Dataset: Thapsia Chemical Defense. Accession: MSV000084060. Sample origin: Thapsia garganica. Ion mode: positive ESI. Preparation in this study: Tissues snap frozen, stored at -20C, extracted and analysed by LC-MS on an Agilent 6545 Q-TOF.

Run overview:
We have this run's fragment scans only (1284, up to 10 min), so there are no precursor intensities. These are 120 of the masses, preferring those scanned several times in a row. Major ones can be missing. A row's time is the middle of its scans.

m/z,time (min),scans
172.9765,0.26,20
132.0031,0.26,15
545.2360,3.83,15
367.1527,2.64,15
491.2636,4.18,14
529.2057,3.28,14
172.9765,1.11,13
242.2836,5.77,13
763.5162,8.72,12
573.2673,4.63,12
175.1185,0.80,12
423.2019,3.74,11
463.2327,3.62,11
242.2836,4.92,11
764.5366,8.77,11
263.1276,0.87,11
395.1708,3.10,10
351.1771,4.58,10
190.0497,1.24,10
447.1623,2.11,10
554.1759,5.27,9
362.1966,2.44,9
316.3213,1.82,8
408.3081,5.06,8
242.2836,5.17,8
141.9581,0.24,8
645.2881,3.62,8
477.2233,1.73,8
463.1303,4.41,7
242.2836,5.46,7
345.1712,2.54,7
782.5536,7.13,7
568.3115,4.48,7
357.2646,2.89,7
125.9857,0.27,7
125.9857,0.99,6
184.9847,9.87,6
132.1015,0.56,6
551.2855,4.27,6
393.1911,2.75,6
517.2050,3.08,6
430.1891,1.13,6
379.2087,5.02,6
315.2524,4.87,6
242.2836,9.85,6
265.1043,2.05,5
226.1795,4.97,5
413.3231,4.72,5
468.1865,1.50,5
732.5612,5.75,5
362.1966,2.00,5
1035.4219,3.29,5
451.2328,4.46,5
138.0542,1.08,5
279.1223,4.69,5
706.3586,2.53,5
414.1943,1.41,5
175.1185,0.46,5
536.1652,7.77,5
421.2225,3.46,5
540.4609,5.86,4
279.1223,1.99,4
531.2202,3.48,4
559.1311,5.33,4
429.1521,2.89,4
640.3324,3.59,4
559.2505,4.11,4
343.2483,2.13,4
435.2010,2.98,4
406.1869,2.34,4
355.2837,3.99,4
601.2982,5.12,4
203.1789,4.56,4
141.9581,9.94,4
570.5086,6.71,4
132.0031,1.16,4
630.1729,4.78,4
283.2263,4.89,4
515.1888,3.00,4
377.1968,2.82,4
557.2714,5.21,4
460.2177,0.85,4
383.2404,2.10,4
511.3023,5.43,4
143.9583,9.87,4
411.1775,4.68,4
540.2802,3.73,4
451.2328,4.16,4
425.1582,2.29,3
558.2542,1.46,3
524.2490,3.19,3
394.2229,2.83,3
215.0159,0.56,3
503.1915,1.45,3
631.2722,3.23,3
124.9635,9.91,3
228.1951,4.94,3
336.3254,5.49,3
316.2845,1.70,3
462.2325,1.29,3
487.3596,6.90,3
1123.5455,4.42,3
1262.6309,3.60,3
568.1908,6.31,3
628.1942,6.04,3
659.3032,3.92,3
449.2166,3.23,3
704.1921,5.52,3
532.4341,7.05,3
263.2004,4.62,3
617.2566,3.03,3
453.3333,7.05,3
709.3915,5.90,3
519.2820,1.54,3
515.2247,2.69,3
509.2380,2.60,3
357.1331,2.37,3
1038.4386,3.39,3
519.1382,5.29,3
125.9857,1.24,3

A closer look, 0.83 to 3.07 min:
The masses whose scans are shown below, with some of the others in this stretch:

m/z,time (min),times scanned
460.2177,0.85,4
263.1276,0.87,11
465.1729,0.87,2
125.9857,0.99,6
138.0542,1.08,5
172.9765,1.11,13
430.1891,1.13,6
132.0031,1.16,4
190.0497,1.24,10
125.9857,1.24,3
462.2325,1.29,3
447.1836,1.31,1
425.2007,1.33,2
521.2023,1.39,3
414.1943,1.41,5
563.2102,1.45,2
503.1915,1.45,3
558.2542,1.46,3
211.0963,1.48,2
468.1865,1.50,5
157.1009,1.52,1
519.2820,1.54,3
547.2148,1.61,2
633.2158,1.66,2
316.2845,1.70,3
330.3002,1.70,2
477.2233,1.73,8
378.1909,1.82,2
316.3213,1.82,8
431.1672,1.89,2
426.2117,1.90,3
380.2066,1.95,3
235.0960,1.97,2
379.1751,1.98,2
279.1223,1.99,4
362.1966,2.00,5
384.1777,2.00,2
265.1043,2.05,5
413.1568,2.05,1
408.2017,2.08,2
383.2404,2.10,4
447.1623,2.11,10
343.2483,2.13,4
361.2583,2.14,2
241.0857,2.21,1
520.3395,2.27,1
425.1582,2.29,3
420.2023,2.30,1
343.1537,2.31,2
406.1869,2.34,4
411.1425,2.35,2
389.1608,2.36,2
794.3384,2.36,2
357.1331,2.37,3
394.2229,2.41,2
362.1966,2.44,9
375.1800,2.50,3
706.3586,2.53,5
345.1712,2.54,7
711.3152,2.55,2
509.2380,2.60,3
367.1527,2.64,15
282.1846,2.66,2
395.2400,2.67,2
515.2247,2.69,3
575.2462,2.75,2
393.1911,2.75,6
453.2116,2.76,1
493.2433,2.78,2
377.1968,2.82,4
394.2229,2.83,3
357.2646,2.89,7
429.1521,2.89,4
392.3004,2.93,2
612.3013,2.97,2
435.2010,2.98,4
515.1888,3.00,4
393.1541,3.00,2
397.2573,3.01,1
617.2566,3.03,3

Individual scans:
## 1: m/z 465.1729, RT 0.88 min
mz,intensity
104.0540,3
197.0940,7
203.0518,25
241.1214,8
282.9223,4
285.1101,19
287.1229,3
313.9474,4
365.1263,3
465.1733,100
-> C21H30NaO10+; most likely C21H30O10 as [M+Na]+. No structure assigned.

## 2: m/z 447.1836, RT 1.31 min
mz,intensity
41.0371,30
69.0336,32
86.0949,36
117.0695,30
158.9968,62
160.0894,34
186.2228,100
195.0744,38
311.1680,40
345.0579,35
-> Fragments with one fitting formula: 117.0695 C9H9+.

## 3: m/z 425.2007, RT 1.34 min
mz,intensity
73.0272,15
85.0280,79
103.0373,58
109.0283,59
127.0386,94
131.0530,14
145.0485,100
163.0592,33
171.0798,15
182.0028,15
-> C18H33O11+; most likely C18H32O11 as [M+H]+. No structure assigned.

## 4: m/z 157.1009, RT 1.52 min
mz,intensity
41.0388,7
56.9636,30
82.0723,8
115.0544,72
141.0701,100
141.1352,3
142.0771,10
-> Assigned ions: 141.0701 C11H9+, 115.0544 C9H7+, 41.0388 C3H5+. Ion formula C12H13+; adduct and structure open.

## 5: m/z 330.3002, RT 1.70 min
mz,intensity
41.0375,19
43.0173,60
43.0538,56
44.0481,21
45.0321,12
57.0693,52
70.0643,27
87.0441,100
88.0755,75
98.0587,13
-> C19H40NO3+; most likely C19H39NO3 as [M+H]+. No structure assigned.
Ranked candidates for C19H39NO3 [M+H]+: CCCCCCCCCCCCCN(CCO)CCOC(C)=O (in silico) 0.11; none of these 0.89

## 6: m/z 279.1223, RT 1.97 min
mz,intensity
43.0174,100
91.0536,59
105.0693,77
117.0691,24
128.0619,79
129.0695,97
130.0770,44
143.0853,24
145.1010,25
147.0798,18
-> Level 3: related to the [M+H]+ ion of Inulicin, C=C1C(=O)OC2CC(C)=C(C(C)CCCOC(C)=O)C(O)C12, with -C2H6 (-30.0470 Da). Likely C15H18O5, observed as [M+H]+. The scaffold is a hypothesis.

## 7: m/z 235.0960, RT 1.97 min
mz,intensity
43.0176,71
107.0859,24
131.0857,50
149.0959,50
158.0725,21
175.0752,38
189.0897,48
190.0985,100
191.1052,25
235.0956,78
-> Ion formula C13H15O4+; adduct and structure open.

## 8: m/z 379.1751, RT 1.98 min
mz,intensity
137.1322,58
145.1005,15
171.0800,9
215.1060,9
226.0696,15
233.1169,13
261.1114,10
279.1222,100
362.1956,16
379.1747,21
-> C20H27O7+; most likely C20H26O7 as [M+H]+. No structure assigned.

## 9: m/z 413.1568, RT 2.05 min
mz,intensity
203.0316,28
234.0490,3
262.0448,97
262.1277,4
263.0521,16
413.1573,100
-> C21H26NaO7+; most likely C21H26O7 as [M+Na]+. No structure assigned.

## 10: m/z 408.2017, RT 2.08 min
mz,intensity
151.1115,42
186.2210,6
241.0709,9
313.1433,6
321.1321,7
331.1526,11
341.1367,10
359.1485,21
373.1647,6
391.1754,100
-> Appears at about the same time as scan 9, and the two masses fit one molecule, C21H26O7, as [M+Na]+ there and [M+NH4]+ here. So this ion is probably C21H30NO7+.

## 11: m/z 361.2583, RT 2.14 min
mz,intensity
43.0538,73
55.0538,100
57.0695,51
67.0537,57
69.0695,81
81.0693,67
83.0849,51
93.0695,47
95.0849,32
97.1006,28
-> C19H37O6+; most likely C19H36O6 as [M+H]+. No structure assigned.

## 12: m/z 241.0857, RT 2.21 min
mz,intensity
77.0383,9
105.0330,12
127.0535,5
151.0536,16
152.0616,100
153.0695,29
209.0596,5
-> Marker ions: 105.0330 benzoyl. C15H12O3, seen as [M+H]+. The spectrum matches Methyl 2-benzoylbenzoate, COC(=O)c1ccccc1C(=O)c1ccccc1 (MSI level 2).

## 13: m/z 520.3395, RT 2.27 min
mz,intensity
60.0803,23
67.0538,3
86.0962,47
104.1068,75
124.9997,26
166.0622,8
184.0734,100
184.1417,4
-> Peaks explained: 184.0734 C5H15NO4P+, 104.1068 C5H14NO+. Level 3: LPC 18:2 | C26H50NO7P | [M+H]+.

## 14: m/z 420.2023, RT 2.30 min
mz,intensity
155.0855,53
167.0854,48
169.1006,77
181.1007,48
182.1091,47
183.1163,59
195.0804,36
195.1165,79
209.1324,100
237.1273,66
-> C22H30NO7+; most likely C22H26O7 as [M+NH4]+. No structure assigned.
Ranked candidates for C22H26O7 [M+NH4]+: C=C1CC23CC1CCC2C12OC(=O)C(C)(C4OC4C1OC(C)=O)C2C3C(=O)OC 0.06; C=C1CC23CC1(OC(C)=O)CCC2C12CCC(=O)C(C)(C(=O)O1)C2C3C(=O)OC 0.06; none of these 0.88

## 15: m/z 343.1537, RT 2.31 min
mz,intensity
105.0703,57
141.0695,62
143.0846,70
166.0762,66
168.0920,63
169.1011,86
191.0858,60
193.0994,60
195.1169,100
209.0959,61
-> Assigned ions: 195.1169 C15H15+, 169.1011 C13H13+, 143.0846 C11H11+, 141.0695 C11H9+. Ion formula C20H23O5+; adduct and structure open. May be an in-source fragment.

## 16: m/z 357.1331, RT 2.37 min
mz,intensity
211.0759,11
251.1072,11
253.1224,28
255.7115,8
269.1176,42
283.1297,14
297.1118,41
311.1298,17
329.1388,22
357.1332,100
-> Assigned product ions: 329.1388 C19H21O5+, 297.1118 C18H17O4+, 269.1176 C17H17O3+, 253.1224 C17H17O2+, 251.1072 C17H15O2+, 211.0759 C14H11O2+. Ion formula C20H21O6+; adduct and structure open.

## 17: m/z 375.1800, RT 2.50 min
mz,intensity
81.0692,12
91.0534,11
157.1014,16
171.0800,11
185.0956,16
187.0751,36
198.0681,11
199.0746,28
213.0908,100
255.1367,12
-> Reads as calcium adduct ion (CaC18H32O4Na+).

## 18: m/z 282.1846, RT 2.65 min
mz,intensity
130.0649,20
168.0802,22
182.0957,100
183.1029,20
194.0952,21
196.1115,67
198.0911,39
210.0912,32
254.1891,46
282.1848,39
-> C19H24NO+; most likely C19H23NO as [M+H]+. No structure assigned.

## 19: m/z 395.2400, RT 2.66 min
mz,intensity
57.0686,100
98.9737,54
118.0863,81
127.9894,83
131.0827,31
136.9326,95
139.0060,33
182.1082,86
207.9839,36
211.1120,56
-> Fragments with one fitting formula: 118.0863 C5H12NO2+, 57.0686 C4H9+.

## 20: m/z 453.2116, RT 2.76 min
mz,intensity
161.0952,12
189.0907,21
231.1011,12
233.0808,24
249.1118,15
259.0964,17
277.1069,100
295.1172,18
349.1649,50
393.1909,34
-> Peaks explained: 393.1909 C21H29O7+, 349.1649 C19H25O6+, 277.1069 C15H17O5+. C23H33O9+; most likely C23H32O9 as [M+H]+. No structure assigned.

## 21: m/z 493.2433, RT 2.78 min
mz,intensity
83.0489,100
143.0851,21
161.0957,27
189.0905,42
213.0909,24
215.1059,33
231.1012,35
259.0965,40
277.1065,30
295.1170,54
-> C26H37O9+; most likely C26H36O9 as [M+H]+. No structure assigned.

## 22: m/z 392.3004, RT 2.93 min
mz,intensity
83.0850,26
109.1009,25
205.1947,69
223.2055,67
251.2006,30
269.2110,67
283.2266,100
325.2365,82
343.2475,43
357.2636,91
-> C20H42NO6+; most likely C20H38O6 as [M+NH4]+. No structure assigned. This scan alone may not settle the call.

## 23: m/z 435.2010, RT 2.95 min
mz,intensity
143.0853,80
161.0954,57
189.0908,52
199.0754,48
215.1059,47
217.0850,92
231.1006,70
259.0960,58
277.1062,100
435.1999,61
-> Reads as calcium adduct ion (CaC17H35N2O8+).

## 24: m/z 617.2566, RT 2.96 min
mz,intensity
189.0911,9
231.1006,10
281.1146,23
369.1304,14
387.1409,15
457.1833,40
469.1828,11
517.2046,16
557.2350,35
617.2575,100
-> Likely CC=C(C)C(=O)OC1C(C)=C2C(C1OC(=O)CCC)C(C)(OC(C)=O)CC(OC(=O)CCC)C1(O)C2OC(=O)C1(C)O (C30H42O12, [M+Na]+).
Ranked candidates for C30H42O12 [M+Na]+: CC=C(C)C(=O)OC1C(C)=C2C(C1OC(=O)CCC)C(C)(OC(C)=O)CC(OC(=O)CCC)C1(O)C2OC(=O)C1(C)O 0.71; none of these 0.29

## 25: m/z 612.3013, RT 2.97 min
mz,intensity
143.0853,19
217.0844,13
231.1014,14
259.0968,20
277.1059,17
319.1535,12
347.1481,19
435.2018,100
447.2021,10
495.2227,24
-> Appears at about the same time as scan 24, and the two masses fit one molecule, C30H42O12, as [M+Na]+ there and [M+NH4]+ here. Assigned ions: 495.2227 C25H35O10+, 435.2018 C23H31O8+, 347.1481 C19H23O6+, 277.1059 C15H17O5+, 259.0968 C15H15O4+, 143.0853 C11H11+. Likely CC=C(C)C(=O)OC1C(C)=C2C(C1OC(=O)CCC)C(C)(OC(C)=O)CC(OC(=O)CCC)C1(O)C2OC(=O)C1(C)O (C30H42O12, [M+NH4]+).
Ranked candidates for C30H42O12 [M+NH4]+: CC=C(C)C(=O)OC1C(C)=C2C(C1OC(=O)CCC)C(C)(OC(C)=O)CC(OC(=O)CCC)C1(O)C2OC(=O)C1(C)O 0.72; none of these 0.28

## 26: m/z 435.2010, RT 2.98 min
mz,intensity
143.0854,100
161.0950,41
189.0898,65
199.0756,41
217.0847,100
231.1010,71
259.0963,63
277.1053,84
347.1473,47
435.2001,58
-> Reads as calcium adduct ion (CaC17H35N2O8+).

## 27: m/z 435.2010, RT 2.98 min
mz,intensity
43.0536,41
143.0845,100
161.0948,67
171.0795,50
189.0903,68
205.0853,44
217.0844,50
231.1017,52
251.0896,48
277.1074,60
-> Reads as calcium adduct ion (CaC17H35N2O8+).

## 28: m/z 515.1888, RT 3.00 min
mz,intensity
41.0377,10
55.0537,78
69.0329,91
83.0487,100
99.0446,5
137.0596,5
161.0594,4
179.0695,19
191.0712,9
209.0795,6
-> C25H32NaO10+; most likely C25H32O10 as [M+Na]+. No structure assigned. This scan alone may not settle the call.

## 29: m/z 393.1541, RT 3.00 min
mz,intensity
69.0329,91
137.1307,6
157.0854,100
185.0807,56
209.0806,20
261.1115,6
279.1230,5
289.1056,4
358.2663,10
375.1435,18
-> C20H25O8+; most likely C20H24O8 as [M+H]+. No structure assigned.

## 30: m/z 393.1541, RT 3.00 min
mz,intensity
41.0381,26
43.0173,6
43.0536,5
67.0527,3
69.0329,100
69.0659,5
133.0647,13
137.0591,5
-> Best ion formula, uncertain: C20H25O8+.

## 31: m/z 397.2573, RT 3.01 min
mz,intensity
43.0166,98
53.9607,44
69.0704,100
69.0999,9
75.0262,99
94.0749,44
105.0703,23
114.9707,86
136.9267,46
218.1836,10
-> Elutes with scan 22, and together they fit one molecule, C20H38O6, as [M+NH4]+ there and [M+Na]+ here. Without that clue: Best ion formula, uncertain: C22H37O6+. This scan alone may not settle the call. Much of the strong signal is not assigned to this ion.

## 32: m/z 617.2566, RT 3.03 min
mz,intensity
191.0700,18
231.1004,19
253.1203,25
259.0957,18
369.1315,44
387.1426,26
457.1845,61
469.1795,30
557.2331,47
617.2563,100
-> Best ion formula, uncertain: C30H42NaO12+.

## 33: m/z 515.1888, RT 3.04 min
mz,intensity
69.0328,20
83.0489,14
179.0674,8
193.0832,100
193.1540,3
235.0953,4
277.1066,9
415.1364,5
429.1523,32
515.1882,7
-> C25H32NaO10+; most likely C25H32O10 as [M+Na]+. No structure assigned.

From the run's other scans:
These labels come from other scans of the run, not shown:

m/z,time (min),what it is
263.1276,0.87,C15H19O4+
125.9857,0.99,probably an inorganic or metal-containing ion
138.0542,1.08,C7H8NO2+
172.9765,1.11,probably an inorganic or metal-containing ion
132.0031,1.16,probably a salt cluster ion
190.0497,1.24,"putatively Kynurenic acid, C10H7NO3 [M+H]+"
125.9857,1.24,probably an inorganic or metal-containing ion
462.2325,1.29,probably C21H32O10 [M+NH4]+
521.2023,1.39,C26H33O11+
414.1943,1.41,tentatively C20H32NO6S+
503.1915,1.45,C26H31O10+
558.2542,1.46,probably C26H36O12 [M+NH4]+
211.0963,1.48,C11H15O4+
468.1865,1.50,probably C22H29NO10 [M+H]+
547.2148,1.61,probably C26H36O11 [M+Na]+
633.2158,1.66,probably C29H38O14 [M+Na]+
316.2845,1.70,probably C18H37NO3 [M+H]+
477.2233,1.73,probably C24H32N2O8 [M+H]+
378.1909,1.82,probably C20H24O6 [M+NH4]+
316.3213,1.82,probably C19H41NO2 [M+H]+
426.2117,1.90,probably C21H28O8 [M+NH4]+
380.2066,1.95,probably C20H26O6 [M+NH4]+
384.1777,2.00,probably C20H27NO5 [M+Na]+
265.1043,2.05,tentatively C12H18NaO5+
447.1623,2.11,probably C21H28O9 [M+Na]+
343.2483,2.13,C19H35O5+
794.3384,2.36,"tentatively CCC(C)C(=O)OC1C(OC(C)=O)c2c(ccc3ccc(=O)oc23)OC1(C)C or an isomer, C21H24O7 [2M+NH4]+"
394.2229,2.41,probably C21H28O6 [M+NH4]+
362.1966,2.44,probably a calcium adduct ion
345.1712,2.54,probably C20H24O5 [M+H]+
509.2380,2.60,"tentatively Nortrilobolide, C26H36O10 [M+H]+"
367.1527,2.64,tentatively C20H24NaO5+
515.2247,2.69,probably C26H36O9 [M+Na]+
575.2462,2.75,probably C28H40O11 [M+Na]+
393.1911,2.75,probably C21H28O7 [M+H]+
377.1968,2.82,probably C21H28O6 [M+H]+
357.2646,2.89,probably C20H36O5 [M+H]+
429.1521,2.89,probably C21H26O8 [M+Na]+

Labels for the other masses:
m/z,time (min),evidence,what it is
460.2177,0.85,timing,probably [M+NH4]+ of the molecule that gives 465.1729 (C21H30O10)
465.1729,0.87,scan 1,probably C21H30O10 [M+Na]+
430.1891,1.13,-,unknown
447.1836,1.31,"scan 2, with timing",probably [M+Na]+ of the molecule that gives 425.2007 (C18H32O11)
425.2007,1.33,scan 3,probably C18H32O11 [M+H]+
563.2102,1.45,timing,probably [M+Na]+ of the molecule that gives 558.2542 (C26H36O12)
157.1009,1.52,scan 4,C12H13+
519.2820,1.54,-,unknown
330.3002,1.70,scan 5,probably C19H39NO3 [M+H]+
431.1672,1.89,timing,probably [M+Na]+ of the molecule that gives 426.2117 (C21H28O8)
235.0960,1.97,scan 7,C13H15O4+
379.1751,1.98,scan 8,probably C20H26O7 [M+H]+
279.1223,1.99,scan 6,probably C15H18O5 [M+H]+
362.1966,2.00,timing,probably [M+H]+ of the molecule that gives 384.1777 (C20H27NO5)
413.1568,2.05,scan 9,probably C21H26O7 [M+Na]+
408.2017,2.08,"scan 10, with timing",probably [M+NH4]+ of the molecule that gives 413.1568 (C21H26O7)
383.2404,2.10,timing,probably [M+Na]+ of the molecule that gives 361.2583 (C19H36O6)
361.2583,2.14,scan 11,probably C19H36O6 [M+H]+
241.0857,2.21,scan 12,"putatively Methyl 2-benzoylbenzoate, C15H12O3 [M+H]+, usually a lab contaminant"
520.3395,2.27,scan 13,"LPC 18:2, C26H50NO7P [M+H]+"
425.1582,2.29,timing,probably [M+Na]+ of the molecule that gives 420.2023 (C22H26O7)
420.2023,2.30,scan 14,probably C22H26O7 [M+NH4]+
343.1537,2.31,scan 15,C20H23O5+
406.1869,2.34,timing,probably [M+NH4]+ of the molecule that gives 794.3384 (C21H24O7)
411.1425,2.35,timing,probably [M+Na]+ of the molecule that gives 794.3384 (C21H24O7)
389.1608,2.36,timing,probably [M+H]+ of the molecule that gives 794.3384 (C21H24O7)
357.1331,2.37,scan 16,C20H21O6+
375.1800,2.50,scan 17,probably a calcium adduct ion
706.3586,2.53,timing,probably [2M+NH4]+ of the molecule that gives 345.1712 (C20H24O5)
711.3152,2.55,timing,probably [2M+Na]+ of the molecule that gives 345.1712 (C20H24O5)
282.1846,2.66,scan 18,probably C19H23NO [M+H]+
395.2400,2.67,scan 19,unknown
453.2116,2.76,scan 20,probably C23H32O9 [M+H]+
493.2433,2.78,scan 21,probably C26H36O9 [M+H]+
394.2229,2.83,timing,probably [M+NH4]+ of the molecule that gives 377.1968 (C21H28O6)
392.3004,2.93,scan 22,probably C20H38O6 [M+NH4]+
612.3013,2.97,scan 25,"likely CC=C(C)C(=O)OC1C(C)=C2C(C1OC(=O)CCC)C(C)(OC(C)=O)CC(OC(=O)CCC)C1(O)C2OC(=O)C1(C)O, C30H42O12 [M+NH4]+"
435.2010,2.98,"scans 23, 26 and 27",probably a calcium adduct ion
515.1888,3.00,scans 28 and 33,probably C25H32O10 [M+Na]+
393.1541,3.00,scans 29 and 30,probably C20H24O8 [M+H]+
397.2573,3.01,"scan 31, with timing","tentatively C22H37O6+ (the spectrum may be mixed), though it may just be [M+Na]+ of the molecule that gives 392.3004 (C20H38O6)"
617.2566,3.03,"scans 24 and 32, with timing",probably [M+Na]+ of the molecule that gives 612.3013 (C30H42O12)

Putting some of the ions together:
- At 0.87 min, 2 masses probably come from one molecule, C21H30O10: 465.1729 [M+Na]+ and 460.2177 [M+NH4]+.
- At 1.33 min, 2 masses probably come from one molecule, C18H32O11: 425.2007 [M+H]+ and 447.1836 [M+Na]+.
- At 1.46 min, 2 masses probably come from one molecule, C26H36O12: 558.2542 [M+NH4]+ and 563.2102 [M+Na]+.
- At 1.90 min, 2 masses probably come from one molecule, C21H28O8: 426.2117 [M+NH4]+ and 431.1672 [M+Na]+.
- At 2.00 min, 2 masses probably come from one molecule, C20H27NO5: 384.1777 [M+Na]+ and 362.1966 [M+H]+.
- At 2.05 min, 2 masses probably come from one molecule, C21H26O7: 413.1568 [M+Na]+ and 408.2017 [M+NH4]+.
- At 2.14 min, 2 masses probably come from one molecule, C19H36O6: 361.2583 [M+H]+ and 383.2404 [M+Na]+.
- At 2.30 min, 2 masses probably come from one molecule, C22H26O7: 420.2023 [M+NH4]+ and 425.1582 [M+Na]+.
- At 2.36 min, 4 masses probably come from one molecule, tentatively CCC(C)C(=O)OC1C(OC(C)=O)c2c(ccc3ccc(=O)oc23)OC1(C)C or an isomer (C21H24O7): 794.3384 [2M+NH4]+, 389.1608 [M+H]+, 411.1425 [M+Na]+ and 406.1869 [M+NH4]+.
- At 2.54 min, 3 masses probably come from one molecule, C20H24O5: 345.1712 [M+H]+, 711.3152 [2M+Na]+ and 706.3586 [2M+NH4]+.
- At 2.82 min, 2 masses probably come from one molecule, C21H28O6: 377.1968 [M+H]+ and 394.2229 [M+NH4]+.
- At 2.97 min, 2 masses probably come from one molecule, likely CC=C(C)C(=O)OC1C(C)=C2C(C1OC(=O)CCC)C(C)(OC(C)=O)CC(OC(=O)CCC)C1(O)C2OC(=O)C1(C)O (C30H42O12): 612.3013 [M+NH4]+ and 617.2566 [M+Na]+.